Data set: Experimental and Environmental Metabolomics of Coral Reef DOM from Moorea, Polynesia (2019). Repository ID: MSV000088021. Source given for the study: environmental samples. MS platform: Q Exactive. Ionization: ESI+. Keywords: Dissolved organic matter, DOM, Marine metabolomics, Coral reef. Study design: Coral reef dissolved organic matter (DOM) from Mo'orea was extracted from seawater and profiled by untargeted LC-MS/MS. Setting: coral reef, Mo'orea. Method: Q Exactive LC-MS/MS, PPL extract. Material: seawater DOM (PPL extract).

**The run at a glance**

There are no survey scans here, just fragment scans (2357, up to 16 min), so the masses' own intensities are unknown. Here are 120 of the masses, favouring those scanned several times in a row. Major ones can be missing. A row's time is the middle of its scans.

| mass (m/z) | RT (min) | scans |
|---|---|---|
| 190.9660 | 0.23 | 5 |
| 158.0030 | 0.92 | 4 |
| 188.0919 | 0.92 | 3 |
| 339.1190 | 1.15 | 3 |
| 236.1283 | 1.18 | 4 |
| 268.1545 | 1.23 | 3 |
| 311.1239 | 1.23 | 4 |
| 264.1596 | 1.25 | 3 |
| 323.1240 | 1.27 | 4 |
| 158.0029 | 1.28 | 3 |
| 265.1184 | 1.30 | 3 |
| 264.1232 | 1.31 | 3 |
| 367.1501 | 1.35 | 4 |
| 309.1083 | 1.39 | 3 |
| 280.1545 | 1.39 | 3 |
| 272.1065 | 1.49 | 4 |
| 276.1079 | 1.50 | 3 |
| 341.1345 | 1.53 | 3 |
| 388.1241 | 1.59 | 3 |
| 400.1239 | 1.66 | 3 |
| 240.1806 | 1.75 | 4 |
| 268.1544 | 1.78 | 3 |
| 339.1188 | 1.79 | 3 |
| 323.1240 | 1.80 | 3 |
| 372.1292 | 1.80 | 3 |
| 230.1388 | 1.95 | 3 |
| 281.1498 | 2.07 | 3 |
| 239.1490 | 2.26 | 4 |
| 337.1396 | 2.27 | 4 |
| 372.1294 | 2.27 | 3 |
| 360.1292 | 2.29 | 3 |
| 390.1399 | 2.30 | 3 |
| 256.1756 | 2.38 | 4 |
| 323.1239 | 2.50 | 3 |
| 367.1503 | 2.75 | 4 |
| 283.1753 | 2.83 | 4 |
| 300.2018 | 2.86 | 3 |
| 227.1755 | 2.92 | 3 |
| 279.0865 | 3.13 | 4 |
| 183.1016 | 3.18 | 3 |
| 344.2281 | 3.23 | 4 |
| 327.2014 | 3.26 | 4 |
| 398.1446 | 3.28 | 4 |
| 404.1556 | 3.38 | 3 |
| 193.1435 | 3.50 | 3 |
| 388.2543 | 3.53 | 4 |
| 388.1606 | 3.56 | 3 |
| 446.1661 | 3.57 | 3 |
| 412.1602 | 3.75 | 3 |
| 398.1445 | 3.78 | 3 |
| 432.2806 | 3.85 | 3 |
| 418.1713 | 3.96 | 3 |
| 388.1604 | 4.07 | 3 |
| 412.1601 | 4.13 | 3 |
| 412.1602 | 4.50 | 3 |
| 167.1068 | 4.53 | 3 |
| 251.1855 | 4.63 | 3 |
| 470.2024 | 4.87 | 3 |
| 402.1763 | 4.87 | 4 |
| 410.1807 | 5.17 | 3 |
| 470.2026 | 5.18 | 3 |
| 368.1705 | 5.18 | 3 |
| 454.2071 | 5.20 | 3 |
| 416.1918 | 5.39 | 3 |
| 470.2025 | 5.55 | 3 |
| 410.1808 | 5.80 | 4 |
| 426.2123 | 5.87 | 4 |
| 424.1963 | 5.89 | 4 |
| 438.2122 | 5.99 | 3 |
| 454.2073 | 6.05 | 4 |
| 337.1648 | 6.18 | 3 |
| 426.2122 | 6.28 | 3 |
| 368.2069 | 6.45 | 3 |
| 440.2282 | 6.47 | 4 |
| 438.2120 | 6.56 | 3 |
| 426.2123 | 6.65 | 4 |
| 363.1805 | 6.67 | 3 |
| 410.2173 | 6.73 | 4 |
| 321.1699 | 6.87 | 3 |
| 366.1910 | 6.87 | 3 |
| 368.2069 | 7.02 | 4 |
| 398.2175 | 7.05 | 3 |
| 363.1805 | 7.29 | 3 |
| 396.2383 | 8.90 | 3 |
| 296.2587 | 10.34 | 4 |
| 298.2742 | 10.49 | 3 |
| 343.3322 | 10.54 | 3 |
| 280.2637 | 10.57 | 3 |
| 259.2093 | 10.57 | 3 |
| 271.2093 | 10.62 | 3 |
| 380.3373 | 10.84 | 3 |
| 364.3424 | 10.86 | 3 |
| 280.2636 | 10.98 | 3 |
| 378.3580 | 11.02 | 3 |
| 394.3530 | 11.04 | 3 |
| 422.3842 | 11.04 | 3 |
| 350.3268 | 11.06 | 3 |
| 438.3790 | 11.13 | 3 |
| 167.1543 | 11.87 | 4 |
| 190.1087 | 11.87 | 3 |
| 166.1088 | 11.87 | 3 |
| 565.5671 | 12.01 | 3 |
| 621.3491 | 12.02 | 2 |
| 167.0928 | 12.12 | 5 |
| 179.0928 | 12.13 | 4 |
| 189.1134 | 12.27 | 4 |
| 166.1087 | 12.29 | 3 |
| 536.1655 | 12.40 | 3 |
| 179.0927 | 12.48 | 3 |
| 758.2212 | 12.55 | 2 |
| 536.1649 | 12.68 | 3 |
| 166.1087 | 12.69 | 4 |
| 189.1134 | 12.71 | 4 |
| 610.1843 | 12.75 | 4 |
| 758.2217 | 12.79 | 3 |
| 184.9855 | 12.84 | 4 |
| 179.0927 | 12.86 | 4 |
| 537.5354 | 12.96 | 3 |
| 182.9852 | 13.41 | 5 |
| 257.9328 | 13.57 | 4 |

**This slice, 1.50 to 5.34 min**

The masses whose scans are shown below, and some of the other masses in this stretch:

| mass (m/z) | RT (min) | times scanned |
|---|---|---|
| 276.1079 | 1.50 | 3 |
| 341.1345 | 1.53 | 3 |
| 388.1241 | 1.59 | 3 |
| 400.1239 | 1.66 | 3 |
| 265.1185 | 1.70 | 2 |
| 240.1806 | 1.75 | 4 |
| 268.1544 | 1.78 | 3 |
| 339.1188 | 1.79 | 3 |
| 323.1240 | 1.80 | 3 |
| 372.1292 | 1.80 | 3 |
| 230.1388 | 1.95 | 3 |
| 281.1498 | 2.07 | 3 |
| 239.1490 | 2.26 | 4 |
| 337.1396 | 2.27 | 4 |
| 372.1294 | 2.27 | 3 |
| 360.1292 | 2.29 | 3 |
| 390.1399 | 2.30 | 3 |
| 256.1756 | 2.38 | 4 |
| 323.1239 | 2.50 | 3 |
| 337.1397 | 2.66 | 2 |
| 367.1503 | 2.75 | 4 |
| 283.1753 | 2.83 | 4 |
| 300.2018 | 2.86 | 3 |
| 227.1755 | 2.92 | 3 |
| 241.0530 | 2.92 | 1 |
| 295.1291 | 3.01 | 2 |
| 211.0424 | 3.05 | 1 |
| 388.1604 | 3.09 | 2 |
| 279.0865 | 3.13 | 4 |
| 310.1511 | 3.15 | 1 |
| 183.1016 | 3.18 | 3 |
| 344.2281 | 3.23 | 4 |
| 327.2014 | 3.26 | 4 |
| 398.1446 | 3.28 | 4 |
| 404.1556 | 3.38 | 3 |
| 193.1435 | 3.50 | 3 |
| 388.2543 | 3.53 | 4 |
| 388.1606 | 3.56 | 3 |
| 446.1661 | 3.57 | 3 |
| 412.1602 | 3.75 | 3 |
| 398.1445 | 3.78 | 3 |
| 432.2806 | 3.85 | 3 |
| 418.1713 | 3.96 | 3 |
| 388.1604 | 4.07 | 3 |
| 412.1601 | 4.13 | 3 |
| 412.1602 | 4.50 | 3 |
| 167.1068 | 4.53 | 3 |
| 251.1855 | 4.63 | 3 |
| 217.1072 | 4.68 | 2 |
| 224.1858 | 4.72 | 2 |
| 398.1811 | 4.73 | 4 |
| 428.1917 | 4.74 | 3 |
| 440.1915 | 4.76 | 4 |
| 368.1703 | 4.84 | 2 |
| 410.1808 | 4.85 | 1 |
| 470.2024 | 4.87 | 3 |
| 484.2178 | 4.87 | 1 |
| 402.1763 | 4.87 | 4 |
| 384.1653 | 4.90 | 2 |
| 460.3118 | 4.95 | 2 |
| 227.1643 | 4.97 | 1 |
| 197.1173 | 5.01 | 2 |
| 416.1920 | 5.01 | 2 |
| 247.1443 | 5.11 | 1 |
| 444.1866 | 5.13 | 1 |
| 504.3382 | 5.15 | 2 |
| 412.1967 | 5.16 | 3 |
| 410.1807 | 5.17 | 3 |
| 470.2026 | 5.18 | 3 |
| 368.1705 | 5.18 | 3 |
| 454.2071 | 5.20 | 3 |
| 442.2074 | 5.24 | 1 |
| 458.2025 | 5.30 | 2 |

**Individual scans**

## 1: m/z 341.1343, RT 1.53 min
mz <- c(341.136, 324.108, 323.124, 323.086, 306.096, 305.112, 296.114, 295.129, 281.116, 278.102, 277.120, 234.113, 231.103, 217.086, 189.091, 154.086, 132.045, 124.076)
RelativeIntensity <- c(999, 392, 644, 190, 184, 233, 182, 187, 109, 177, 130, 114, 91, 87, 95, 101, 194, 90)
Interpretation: Composition C15H21N2O7+; not identified further. Confidence 0.99.
Assigned peaks:
341.136 precursor
324.108 C15H18NO7+ loss of NH3
323.124 C15H19N2O6+ loss of H2O
296.114 C14H18NO6+ loss of CH3NO
295.129 C14H19N2O5+ loss of CH2O2
278.102 C14H16NO5+ loss of CH5NO2
234.113 C13H16NO3+ loss of C2H5NO4
217.086 C13H13O3+ loss of C2H8N2O4
189.091 C12H13O2+ loss of C3H8N2O5
154.086 C8H12NO2+ loss of C7H9NO5
132.045 C8H6NO+
124.076 C7H10NO+

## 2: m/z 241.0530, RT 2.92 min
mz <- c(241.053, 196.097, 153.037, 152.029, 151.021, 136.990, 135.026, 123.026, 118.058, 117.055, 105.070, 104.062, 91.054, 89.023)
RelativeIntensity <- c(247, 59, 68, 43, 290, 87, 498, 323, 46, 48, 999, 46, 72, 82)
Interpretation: Ion formula probably C11H13O4S+. Confidence 0.75.
Assigned peaks:
241.053 precursor
153.037 C8H9OS+ loss of C3H4O3
151.021 C8H7OS+ loss of C3H6O3
136.990 C3H5O4S+ loss of C8H8
135.026 C8H7S+ loss of C3H6O4
123.026 C7H7S+ loss of C4H6O4
117.055 C5H9O3+ loss of C6H4OS
105.070 C8H9+ loss of C3H4O4S
91.054 C7H7+ loss of C4H6O4S
89.023 C3H5O3+ loss of C8H8OS

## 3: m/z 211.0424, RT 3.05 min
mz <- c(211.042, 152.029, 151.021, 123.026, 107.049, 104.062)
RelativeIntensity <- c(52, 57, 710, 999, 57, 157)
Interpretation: Composition C10H11O3S+; not identified further. Confidence 0.99.
Assigned peaks:
211.042 precursor
151.021 C8H7OS+ loss of C2H4O2
123.026 C7H7S+ loss of C3H4O3
107.049 C7H7O+ loss of C3H4O2S
104.062 C8H8+•

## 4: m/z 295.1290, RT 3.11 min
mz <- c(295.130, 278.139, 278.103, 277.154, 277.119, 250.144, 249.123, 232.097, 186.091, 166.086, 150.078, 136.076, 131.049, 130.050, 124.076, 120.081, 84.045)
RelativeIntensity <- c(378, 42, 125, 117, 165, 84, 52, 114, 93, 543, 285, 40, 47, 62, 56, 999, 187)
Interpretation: Tentative: Glutamylphenylalanine (C14H18N2O5, [M+H]+), NC(CCC(=O)NC(Cc1ccccc1)C(=O)O)C(=O)O, or a close isomer.
Assigned peaks:
295.130 precursor
278.103 C14H16NO5+ loss of NH3
232.097 C13H14NO3+ loss of CH5NO2
186.091 C12H12NO+ loss of C2H7NO4
166.086 C9H12NO2+ loss of C5H7NO3
131.049 C9H7O+ loss of C5H12N2O4
130.050 C5H8NO3+ loss of C9H11NO2
120.081 C8H10N+ loss of C6H9NO5
84.045 C4H6NO+

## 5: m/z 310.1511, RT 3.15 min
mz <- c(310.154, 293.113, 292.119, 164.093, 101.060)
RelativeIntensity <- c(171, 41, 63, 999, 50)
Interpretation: Composition C13H20N5O4+; not identified further. Confidence 0.99.
Assigned peaks:
310.154 precursor
164.093 C7H10N5+ loss of C6H10O4
101.060 C5H9O2+

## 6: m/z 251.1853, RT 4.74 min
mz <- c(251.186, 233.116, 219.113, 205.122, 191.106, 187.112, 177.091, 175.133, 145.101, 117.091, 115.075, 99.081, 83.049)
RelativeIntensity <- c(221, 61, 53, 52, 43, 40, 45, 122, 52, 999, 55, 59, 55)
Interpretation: C12H27O5+; most likely C12H26O5 as [M+H]+. No structure assigned. Confidence 0.99. Class: Organooxygen compounds.
Assigned peaks:
251.186 precursor
175.133 C9H19O3+ loss of C3H8O2
117.091 C6H13O2+ loss of C6H14O3
115.075 C6H11O2+
99.081 C6H11O+
83.049 C5H7O+

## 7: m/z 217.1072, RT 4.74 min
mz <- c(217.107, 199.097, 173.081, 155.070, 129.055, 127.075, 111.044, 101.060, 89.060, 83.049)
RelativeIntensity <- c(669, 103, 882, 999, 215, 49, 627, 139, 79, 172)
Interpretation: Composition C10H17O5+; not identified further. Confidence 0.99.
Assigned peaks:
217.107 precursor
199.097 C10H15O4+ loss of H2O
173.081 C8H13O4+ loss of C2H4O
155.070 C8H11O3+ loss of C2H6O2
129.055 C6H9O3+ loss of C4H8O2
127.075 C7H11O2+ loss of C3H6O3
111.044 C6H7O2+ loss of C4H10O3
101.060 C5H9O2+ loss of C5H8O3
89.060 C4H9O2+ loss of C6H8O3
83.049 C5H7O+ loss of C5H10O4

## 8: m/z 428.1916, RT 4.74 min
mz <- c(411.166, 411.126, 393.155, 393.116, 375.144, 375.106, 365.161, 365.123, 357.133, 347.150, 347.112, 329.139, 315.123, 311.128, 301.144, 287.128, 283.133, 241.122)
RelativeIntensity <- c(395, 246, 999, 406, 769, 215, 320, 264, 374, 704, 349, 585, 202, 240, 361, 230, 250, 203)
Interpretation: C20H30NO9+; most likely C20H26O9 as [M+NH4]+. No structure assigned. Confidence 0.99.
Assigned peaks:
411.166 C20H27O9+ loss of NH3
393.155 C20H25O8+ loss of H2O + NH3
375.144 C20H23O7+ loss of 2 H2O + NH3
365.161 C19H25O7+ loss of CH5NO2
365.123 C18H21O8+
357.133 C20H21O6+
347.150 C19H23O6+
347.112 C18H19O7+
329.139 C19H21O5+
315.123 C18H19O5+
311.128 C19H19O4+
301.144 C18H21O4+
287.128 C17H19O4+
283.133 C18H19O3+

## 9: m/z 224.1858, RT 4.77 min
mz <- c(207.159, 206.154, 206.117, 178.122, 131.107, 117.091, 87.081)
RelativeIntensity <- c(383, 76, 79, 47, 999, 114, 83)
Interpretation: C10H26NO4+; most likely C10H22O4 as [M+NH4]+. No structure assigned. Confidence 0.98. Class: Organooxygen compounds.
Assigned peaks:
207.159 C10H23O4+ loss of NH3
131.107 C7H15O2+
117.091 C6H13O2+
87.081 C5H11O+
Structure candidates for C10H22O4 [M+NH4]+, most likely first:
0.20 COCC(C)OCC(C)OCC(C)O
0.05 1-[1-(2-methoxypropoxy)propan-2-yloxy]propan-2-ol, COC(C)COCC(C)OCC(C)O
0.04 3-[3-(3-methoxypropoxy)propoxy]propan-1-ol, COCCCOCCCOCCCO
0.04 1-[2-(2-methoxypropoxy)propoxy]propan-2-ol, COC(C)COC(C)COCC(C)O
0.67 none of these

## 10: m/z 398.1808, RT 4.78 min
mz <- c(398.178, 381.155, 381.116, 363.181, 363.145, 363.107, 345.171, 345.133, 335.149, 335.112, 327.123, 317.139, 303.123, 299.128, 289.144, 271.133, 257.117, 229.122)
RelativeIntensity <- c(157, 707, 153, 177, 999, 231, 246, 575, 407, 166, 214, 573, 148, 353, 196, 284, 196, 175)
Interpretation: C19H28NO8+; most likely C19H24O8 as [M+NH4]+. No structure assigned. Confidence 0.99.
Assigned peaks:
398.178 precursor
381.155 C19H25O8+ loss of NH3
363.145 C19H23O7+ loss of H2O + NH3
345.133 C19H21O6+ loss of 2 H2O + NH3
335.149 C18H23O6+ loss of CH5NO2
335.112 C17H19O7+
327.123 C19H19O5+
317.139 C18H21O5+
303.123 C17H19O5+
299.128 C18H19O4+
289.144 C17H21O4+ loss of C2H7NO4
271.133 C17H19O3+
257.117 C16H17O3+
229.122 C15H17O2+ loss of C4H11NO6

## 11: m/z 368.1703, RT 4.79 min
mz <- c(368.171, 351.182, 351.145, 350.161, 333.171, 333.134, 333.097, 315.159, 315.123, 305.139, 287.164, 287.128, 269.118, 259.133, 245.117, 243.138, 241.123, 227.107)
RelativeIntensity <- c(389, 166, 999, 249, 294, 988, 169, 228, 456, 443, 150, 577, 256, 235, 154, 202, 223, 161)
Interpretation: Composition C18H26NO7+; not identified further. Confidence 1.00.
Assigned peaks:
368.171 precursor
351.145 C18H23O7+ loss of NH3
350.161 C18H24NO6+ loss of H2O
333.134 C18H21O6+ loss of H2O + NH3
315.123 C18H19O5+ loss of 2 H2O + NH3
305.139 C17H21O5+ loss of CH5NO2
287.128 C17H19O4+
269.118 C17H17O3+
259.133 C16H19O3+ loss of C2H7NO4
245.117 C15H17O3+ loss of C3H9NO4
243.138 C16H19O2+ loss of C2H7NO5
241.123 C16H17O2+
227.107 C15H15O2+

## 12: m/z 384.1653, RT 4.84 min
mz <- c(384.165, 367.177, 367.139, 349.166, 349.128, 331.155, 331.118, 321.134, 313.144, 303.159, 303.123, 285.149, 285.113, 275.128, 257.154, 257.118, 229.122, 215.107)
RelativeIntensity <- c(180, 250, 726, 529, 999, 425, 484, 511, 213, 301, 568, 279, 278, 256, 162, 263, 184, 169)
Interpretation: Composition C18H26NO8+; not identified further. Confidence 1.00.
Assigned peaks:
384.165 precursor
367.139 C18H23O8+ loss of NH3
349.128 C18H21O7+ loss of H2O + NH3
331.118 C18H19O6+ loss of 2 H2O + NH3
321.134 C17H21O6+ loss of CH5NO2
303.123 C17H19O5+
285.113 C17H17O4+
275.128 C16H19O4+ loss of C2H7NO4
257.154 C17H21O2+ loss of CH5NO6
257.118 C16H17O3+
229.122 C15H17O2+ loss of C3H9NO6
215.107 C14H15O2+ loss of C4H11NO6

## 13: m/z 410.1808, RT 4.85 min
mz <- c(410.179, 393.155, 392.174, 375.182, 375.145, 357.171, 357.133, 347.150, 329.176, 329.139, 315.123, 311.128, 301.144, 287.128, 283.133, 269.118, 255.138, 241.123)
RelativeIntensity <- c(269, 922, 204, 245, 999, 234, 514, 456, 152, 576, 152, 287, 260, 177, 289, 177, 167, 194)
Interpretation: C20H28NO8+; most likely C20H24O8 as [M+NH4]+. No structure assigned. Confidence 0.96.
Assigned peaks:
410.179 precursor
393.155 C20H25O8+ loss of NH3
375.145 C20H23O7+ loss of H2O + NH3
357.133 C20H21O6+ loss of 2 H2O + NH3
347.150 C19H23O6+ loss of CH5NO2
329.139 C19H21O5+
315.123 C18H19O5+
311.128 C19H19O4+
301.144 C18H21O4+ loss of C2H7NO4
287.128 C17H19O4+ loss of C3H9NO4
283.133 C18H19O3+
269.118 C17H17O3+
255.138 C17H19O2+ loss of C3H9NO6
241.123 C16H17O2+ loss of C4H11NO6

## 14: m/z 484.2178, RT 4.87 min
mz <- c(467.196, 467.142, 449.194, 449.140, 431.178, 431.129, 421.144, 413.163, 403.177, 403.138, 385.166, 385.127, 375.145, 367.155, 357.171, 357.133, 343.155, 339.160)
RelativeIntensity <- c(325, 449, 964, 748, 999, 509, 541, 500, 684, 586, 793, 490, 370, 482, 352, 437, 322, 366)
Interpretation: Composition C23H34NO10+; not identified further. Confidence 0.97.
Assigned peaks:
431.178 C19H29NO10+•
403.138 C21H23O8+
385.166 C22H25O6+
375.145 C20H23O7+
367.155 C22H23O5+
357.171 C21H25O5+
357.133 C20H21O6+
343.155 C20H23O5+
339.160 C21H23O4+

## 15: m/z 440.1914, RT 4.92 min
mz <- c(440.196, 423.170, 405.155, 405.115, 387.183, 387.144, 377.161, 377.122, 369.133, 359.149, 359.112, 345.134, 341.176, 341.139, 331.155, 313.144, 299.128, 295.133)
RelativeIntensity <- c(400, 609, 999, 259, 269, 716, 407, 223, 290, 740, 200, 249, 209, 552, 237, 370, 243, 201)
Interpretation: C21H30NO9+; most likely C21H26O9 as [M+NH4]+. No structure assigned. Confidence 0.96.
Assigned peaks:
440.196 precursor
405.155 C21H25O8+ loss of H2O + NH3
387.144 C21H23O7+ loss of 2 H2O + NH3
377.161 C20H25O7+ loss of CH5NO2
377.122 C19H21O8+
369.133 C21H21O6+
359.149 C20H23O6+
359.112 C19H19O7+
345.134 C19H21O6+
341.139 C20H21O5+
331.155 C19H23O5+ loss of C2H7NO4
313.144 C19H21O4+
299.128 C18H19O4+
295.133 C19H19O3+

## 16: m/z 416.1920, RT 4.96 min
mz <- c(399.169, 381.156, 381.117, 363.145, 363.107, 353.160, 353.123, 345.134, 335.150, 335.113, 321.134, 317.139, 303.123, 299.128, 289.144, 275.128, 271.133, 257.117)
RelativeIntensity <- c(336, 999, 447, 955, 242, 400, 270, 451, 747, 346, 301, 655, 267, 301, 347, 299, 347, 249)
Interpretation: C19H30NO9+; most likely C19H26O9 as [M+NH4]+. No structure assigned. Confidence 0.91.
Assigned peaks:
381.156 C19H25O8+ loss of H2O + NH3
363.145 C19H23O7+ loss of 2 H2O + NH3
353.160 C18H25O7+ loss of CH5NO2
353.123 C17H21O8+
345.134 C19H21O6+
335.150 C18H23O6+
335.113 C17H19O7+
321.134 C17H21O6+
317.139 C18H21O5+
303.123 C17H19O5+
299.128 C18H19O4+
289.144 C17H21O4+
275.128 C16H19O4+
271.133 C17H19O3+
257.117 C16H17O3+

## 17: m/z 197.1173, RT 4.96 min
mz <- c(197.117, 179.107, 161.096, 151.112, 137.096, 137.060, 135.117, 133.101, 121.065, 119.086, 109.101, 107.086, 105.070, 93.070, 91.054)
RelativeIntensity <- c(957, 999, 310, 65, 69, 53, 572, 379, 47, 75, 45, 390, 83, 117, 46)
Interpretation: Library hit: Loliolide; C11H16O3; [M+H]+; CC1(C)CC(O)CC2(C)OC(=O)C=C12.
Assigned peaks:
197.117 precursor
179.107 C11H15O2+ loss of H2O
161.096 C11H13O+ loss of 2 H2O
151.112 C10H15O+ loss of CH2O2
137.096 C9H13O+ loss of C2H4O2
137.060 C8H9O2+ loss of C3H8O
135.117 C10H15+ loss of CH2O3
133.101 C10H13+ loss of CH2O2 + H2O
121.065 C8H9O+ loss of C3H8O2
119.086 C9H11+ loss of C2H6O3
109.101 C8H13+ loss of C3H4O3
107.086 C8H11+ loss of C3H6O3
105.070 C8H9+ loss of C3H8O3
93.070 C7H9+ loss of C4H8O3
91.054 C7H7+ loss of C4H10O3

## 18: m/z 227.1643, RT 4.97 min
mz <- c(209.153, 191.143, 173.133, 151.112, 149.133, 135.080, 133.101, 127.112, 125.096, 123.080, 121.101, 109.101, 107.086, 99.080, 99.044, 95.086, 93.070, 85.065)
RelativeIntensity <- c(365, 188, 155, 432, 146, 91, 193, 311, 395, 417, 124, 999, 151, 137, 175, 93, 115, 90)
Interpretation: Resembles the [M+H]+ spectrum of 7-methylidene-10-oxo-4-propan-2-ylundec-5-enoic acid (C=C(C=CC(CCC(=O)O)C(C)C)CCC(C)=O, m/z 253.1798); the precursor differs by -C2H2. 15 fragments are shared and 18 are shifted. So [M+H]+ of C13H22O3. The link is tentative.
Assigned peaks:
209.153 C13H21O2+ loss of H2O
191.143 C13H19O+ loss of 2 H2O
173.133 C13H17+ loss of 3 H2O
151.112 C10H15O+ loss of C3H8O2
149.133 C11H17+ loss of C2H6O3
133.101 C10H13+
127.112 C8H15O+ loss of C5H8O2
123.080 C8H11O+ loss of C5H12O2
121.101 C9H13+ loss of C4H10O3
109.101 C8H13+ loss of C5H10O3
107.086 C8H11+ loss of C5H12O3
99.044 C5H7O2+ loss of C8H16O
95.086 C7H11+ loss of C6H12O3
93.070 C7H9+ loss of C6H14O3
85.065 C5H9O+ loss of C8H14O2

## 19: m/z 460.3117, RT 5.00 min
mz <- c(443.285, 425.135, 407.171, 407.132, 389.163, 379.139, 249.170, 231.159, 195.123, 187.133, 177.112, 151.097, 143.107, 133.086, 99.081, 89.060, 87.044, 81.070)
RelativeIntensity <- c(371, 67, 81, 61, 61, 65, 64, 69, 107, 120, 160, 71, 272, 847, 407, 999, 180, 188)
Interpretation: C20H46NO10+; most likely C20H42O10 as [M+NH4]+. No structure assigned. Confidence 0.98.
Assigned peaks:
443.285 C20H43O10+ loss of NH3
249.170 C12H25O5+
231.159 C12H23O4+
195.123 C8H19O5+
187.133 C10H19O3+
177.112 C8H17O4+
151.097 C6H15O4+
143.107 C8H15O2+
133.086 C6H13O3+
99.081 C6H11O+
89.060 C4H9O2+
87.044 C4H7O2+
81.070 C6H9+

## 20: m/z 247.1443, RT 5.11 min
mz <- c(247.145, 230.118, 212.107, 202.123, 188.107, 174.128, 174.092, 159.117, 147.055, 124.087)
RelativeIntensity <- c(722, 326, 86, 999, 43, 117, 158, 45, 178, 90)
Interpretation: Composition C14H19N2O2+; not identified further. Confidence 1.00.
Assigned peaks:
247.145 precursor
230.118 C14H16NO2+ loss of NH3
212.107 C14H14NO+ loss of H2O + NH3
202.123 C13H16NO+ loss of CH3NO
188.107 C12H14NO+ loss of C2H5NO
174.128 C12H16N+ loss of C2H3NO2
174.092 C11H12NO+ loss of C3H7NO
159.117 C12H15+ loss of C2H4N2O2
147.055 C8H7N2O+ loss of C6H12O

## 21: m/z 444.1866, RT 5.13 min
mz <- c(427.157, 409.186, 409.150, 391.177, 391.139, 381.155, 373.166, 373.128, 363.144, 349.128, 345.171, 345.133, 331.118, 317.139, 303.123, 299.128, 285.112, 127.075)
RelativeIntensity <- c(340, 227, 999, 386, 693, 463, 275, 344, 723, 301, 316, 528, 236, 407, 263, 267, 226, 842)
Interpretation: C20H30NO10+; most likely C20H26O10 as [M+NH4]+. No structure assigned. Confidence 0.97.
Assigned peaks:
409.150 C20H25O9+ loss of H2O + NH3
391.139 C20H23O8+ loss of 2 H2O + NH3
381.155 C19H25O8+ loss of CH5NO2
373.128 C20H21O7+
363.144 C19H23O7+
349.128 C18H21O7+
345.133 C19H21O6+
331.118 C18H19O6+
317.139 C18H21O5+
303.123 C17H19O5+
299.128 C18H19O4+
285.112 C17H17O4+
127.075 C7H11O2+

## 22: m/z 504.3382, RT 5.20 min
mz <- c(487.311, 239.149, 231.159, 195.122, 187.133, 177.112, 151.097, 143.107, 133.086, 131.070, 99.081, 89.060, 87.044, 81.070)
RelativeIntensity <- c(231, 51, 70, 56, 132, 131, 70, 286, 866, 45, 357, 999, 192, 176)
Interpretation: C22H50NO11+; most likely C22H46O11 as [M+NH4]+. No structure assigned. Confidence 1.00. Class: Organooxygen compounds.
Assigned peaks:
487.311 C22H47O11+ loss of NH3
239.149 C10H23O6+
231.159 C12H23O4+
195.122 C8H19O5+
187.133 C10H19O3+
177.112 C8H17O4+
151.097 C6H15O4+
143.107 C8H15O2+
133.086 C6H13O3+
131.070 C6H11O3+
99.081 C6H11O+
89.060 C4H9O2+
87.044 C4H7O2+
81.070 C6H9+

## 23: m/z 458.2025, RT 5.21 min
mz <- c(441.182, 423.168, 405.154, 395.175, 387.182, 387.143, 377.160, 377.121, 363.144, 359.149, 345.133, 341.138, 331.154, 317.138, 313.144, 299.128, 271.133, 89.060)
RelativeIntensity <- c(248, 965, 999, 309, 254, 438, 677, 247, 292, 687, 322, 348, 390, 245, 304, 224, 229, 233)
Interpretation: C21H32NO10+; most likely C21H28O10 as [M+NH4]+. No structure assigned. Confidence 0.96.
Assigned peaks:
405.154 C21H25O8+ loss of 2 H2O + NH3
387.143 C21H23O7+
377.160 C20H25O7+
363.144 C19H23O7+
359.149 C20H23O6+
345.133 C19H21O6+
341.138 C20H21O5+
331.154 C19H23O5+
317.138 C18H21O5+
313.144 C19H21O4+
299.128 C18H19O4+
89.060 C4H9O2+

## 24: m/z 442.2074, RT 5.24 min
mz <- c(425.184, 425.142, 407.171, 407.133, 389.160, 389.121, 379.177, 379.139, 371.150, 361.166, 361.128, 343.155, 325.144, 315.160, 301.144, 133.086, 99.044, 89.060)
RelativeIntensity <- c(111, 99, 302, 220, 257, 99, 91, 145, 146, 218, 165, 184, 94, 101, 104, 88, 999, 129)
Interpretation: C21H32NO9+; most likely C21H28O9 as [M+NH4]+. No structure assigned. Confidence 0.99.
Assigned peaks:
407.171 C21H27O8+ loss of H2O + NH3
389.160 C21H25O7+ loss of 2 H2O + NH3
379.139 C19H23O8+
371.150 C21H23O6+
361.166 C20H25O6+
361.128 C19H21O7+
343.155 C20H23O5+
325.144 C20H21O4+
315.160 C19H23O4+
301.144 C18H21O4+
133.086 C6H13O3+
99.044 C5H7O2+
89.060 C4H9O2+

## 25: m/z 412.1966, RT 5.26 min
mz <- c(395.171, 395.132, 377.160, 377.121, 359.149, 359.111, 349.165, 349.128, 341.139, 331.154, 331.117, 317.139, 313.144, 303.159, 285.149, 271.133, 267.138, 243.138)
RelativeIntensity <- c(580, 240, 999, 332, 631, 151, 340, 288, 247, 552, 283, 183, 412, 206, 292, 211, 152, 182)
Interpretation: C20H30NO8+; most likely C20H26O8 as [M+NH4]+. No structure assigned. Confidence 0.96.
Assigned peaks:
395.171 C20H27O8+ loss of NH3
377.160 C20H25O7+ loss of H2O + NH3
359.149 C20H23O6+ loss of 2 H2O + NH3
349.165 C19H25O6+ loss of CH5NO2
349.128 C18H21O7+
341.139 C20H21O5+
331.154 C19H23O5+
331.117 C18H19O6+
317.139 C18H21O5+
313.144 C19H21O4+
303.159 C18H23O4+ loss of C2H7NO4
285.149 C18H21O3+
271.133 C17H19O3+
267.138 C18H19O2+
243.138 C16H19O2+ loss of C4H11NO6

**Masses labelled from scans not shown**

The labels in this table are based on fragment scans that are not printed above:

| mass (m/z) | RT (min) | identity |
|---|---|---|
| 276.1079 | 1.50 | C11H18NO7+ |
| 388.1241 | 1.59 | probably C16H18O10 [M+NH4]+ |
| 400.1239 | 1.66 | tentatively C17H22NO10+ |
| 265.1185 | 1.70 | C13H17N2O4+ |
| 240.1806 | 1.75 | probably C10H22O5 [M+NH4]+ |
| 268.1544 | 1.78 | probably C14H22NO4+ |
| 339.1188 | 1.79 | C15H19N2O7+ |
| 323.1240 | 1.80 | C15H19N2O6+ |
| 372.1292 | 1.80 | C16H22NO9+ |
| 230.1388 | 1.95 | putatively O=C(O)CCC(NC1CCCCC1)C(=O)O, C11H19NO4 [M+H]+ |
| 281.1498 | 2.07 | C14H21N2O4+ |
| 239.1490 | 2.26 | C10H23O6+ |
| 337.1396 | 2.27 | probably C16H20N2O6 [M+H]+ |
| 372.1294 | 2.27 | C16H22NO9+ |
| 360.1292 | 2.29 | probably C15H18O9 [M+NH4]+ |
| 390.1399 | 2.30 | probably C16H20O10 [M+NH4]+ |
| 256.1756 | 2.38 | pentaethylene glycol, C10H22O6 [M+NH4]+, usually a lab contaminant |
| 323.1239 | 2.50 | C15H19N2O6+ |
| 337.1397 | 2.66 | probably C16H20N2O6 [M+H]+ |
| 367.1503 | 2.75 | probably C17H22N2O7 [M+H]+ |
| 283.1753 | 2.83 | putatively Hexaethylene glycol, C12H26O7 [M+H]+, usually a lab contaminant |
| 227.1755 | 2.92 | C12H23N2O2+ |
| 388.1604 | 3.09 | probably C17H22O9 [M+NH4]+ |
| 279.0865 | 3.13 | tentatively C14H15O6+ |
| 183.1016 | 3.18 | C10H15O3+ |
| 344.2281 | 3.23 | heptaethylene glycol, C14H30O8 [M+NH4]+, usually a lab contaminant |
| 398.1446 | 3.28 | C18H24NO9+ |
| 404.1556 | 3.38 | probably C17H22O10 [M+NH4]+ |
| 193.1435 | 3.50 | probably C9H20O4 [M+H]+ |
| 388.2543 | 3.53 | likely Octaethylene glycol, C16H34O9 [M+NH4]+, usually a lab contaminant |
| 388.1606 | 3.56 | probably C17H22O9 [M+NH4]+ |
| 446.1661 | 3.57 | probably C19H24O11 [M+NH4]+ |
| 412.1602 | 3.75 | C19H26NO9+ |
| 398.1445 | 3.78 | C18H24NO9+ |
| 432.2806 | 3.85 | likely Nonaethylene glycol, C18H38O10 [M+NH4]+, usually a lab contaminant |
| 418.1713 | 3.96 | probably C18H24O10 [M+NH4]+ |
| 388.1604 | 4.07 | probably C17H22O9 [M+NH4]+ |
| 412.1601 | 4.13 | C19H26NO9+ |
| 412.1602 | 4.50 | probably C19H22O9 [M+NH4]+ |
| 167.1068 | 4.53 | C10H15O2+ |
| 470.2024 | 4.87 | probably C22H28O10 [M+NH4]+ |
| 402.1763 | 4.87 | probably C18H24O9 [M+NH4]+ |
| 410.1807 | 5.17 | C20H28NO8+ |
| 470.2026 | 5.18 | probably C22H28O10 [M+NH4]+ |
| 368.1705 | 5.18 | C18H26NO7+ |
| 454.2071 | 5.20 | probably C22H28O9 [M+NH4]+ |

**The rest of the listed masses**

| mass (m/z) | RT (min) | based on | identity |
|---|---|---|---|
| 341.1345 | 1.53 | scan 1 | C15H21N2O7+ |
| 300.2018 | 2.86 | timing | probably [M+NH4]+ of the molecule that gives 283.1753 (putatively Hexaethylene glycol), usually a lab contaminant |
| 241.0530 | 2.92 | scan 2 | tentatively C11H13O4S+ |
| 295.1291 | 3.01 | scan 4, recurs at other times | tentatively Glutamylphenylalanine or an isomer, C14H18N2O5 [M+H]+ (perhaps background, or a peak's tail) |
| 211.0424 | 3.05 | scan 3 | C10H11O3S+ |
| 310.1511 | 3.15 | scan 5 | C13H20N5O4+ |
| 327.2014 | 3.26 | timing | probably [M+H]+ of the molecule that gives 344.2281 (heptaethylene glycol), usually a lab contaminant |
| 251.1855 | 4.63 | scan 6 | probably C12H26O5 [M+H]+ |
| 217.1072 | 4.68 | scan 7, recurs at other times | C10H17O5+ (perhaps background, or a peak's tail) |
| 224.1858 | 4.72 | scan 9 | probably C10H22O4 [M+NH4]+ |
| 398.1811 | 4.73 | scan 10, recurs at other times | probably C19H24O8 [M+NH4]+ (perhaps background, or a peak's tail) |
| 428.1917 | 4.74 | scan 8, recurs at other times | probably C20H26O9 [M+NH4]+ (perhaps background, or a peak's tail) |
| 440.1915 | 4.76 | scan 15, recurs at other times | probably C21H26O9 [M+NH4]+ (perhaps background, or a peak's tail) |
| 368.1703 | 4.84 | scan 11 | C18H26NO7+ |
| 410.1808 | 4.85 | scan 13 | probably C20H24O8 [M+NH4]+ |
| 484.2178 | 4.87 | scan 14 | C23H34NO10+ |
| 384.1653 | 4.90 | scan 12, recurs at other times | C18H26NO8+ (perhaps background, or a peak's tail) |
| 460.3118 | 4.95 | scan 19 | probably C20H42O10 [M+NH4]+, in a PEG-type series, so probably a contaminant |
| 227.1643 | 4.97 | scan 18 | probably C13H22O3 [M+H]+ |
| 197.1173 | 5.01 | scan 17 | putatively Loliolide, C11H16O3 [M+H]+ |
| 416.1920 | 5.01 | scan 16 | probably C19H26O9 [M+NH4]+ |
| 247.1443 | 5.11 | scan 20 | C14H19N2O2+ |
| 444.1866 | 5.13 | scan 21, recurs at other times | probably C20H26O10 [M+NH4]+ (perhaps background, or a peak's tail) |
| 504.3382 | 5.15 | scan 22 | probably C22H46O11 [M+NH4]+, in a PEG-type series, so probably a contaminant |
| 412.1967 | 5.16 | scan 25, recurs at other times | probably C20H26O8 [M+NH4]+ (perhaps background, or a peak's tail) |
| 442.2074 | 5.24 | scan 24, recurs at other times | probably C21H28O9 [M+NH4]+ (perhaps background, or a peak's tail) |
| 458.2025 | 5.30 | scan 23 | probably C21H28O10 [M+NH4]+ |

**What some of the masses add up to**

- At 2.83 min, 2 masses probably come from one molecule, putatively Hexaethylene glycol (C12H26O7), usually a lab contaminant: 283.1753 [M+H]+ and 300.2018 [M+NH4]+.
- At 3.23 min, 2 masses probably come from one molecule, heptaethylene glycol (C14H30O8), usually a lab contaminant: 344.2281 [M+NH4]+ and 327.2014 [M+H]+.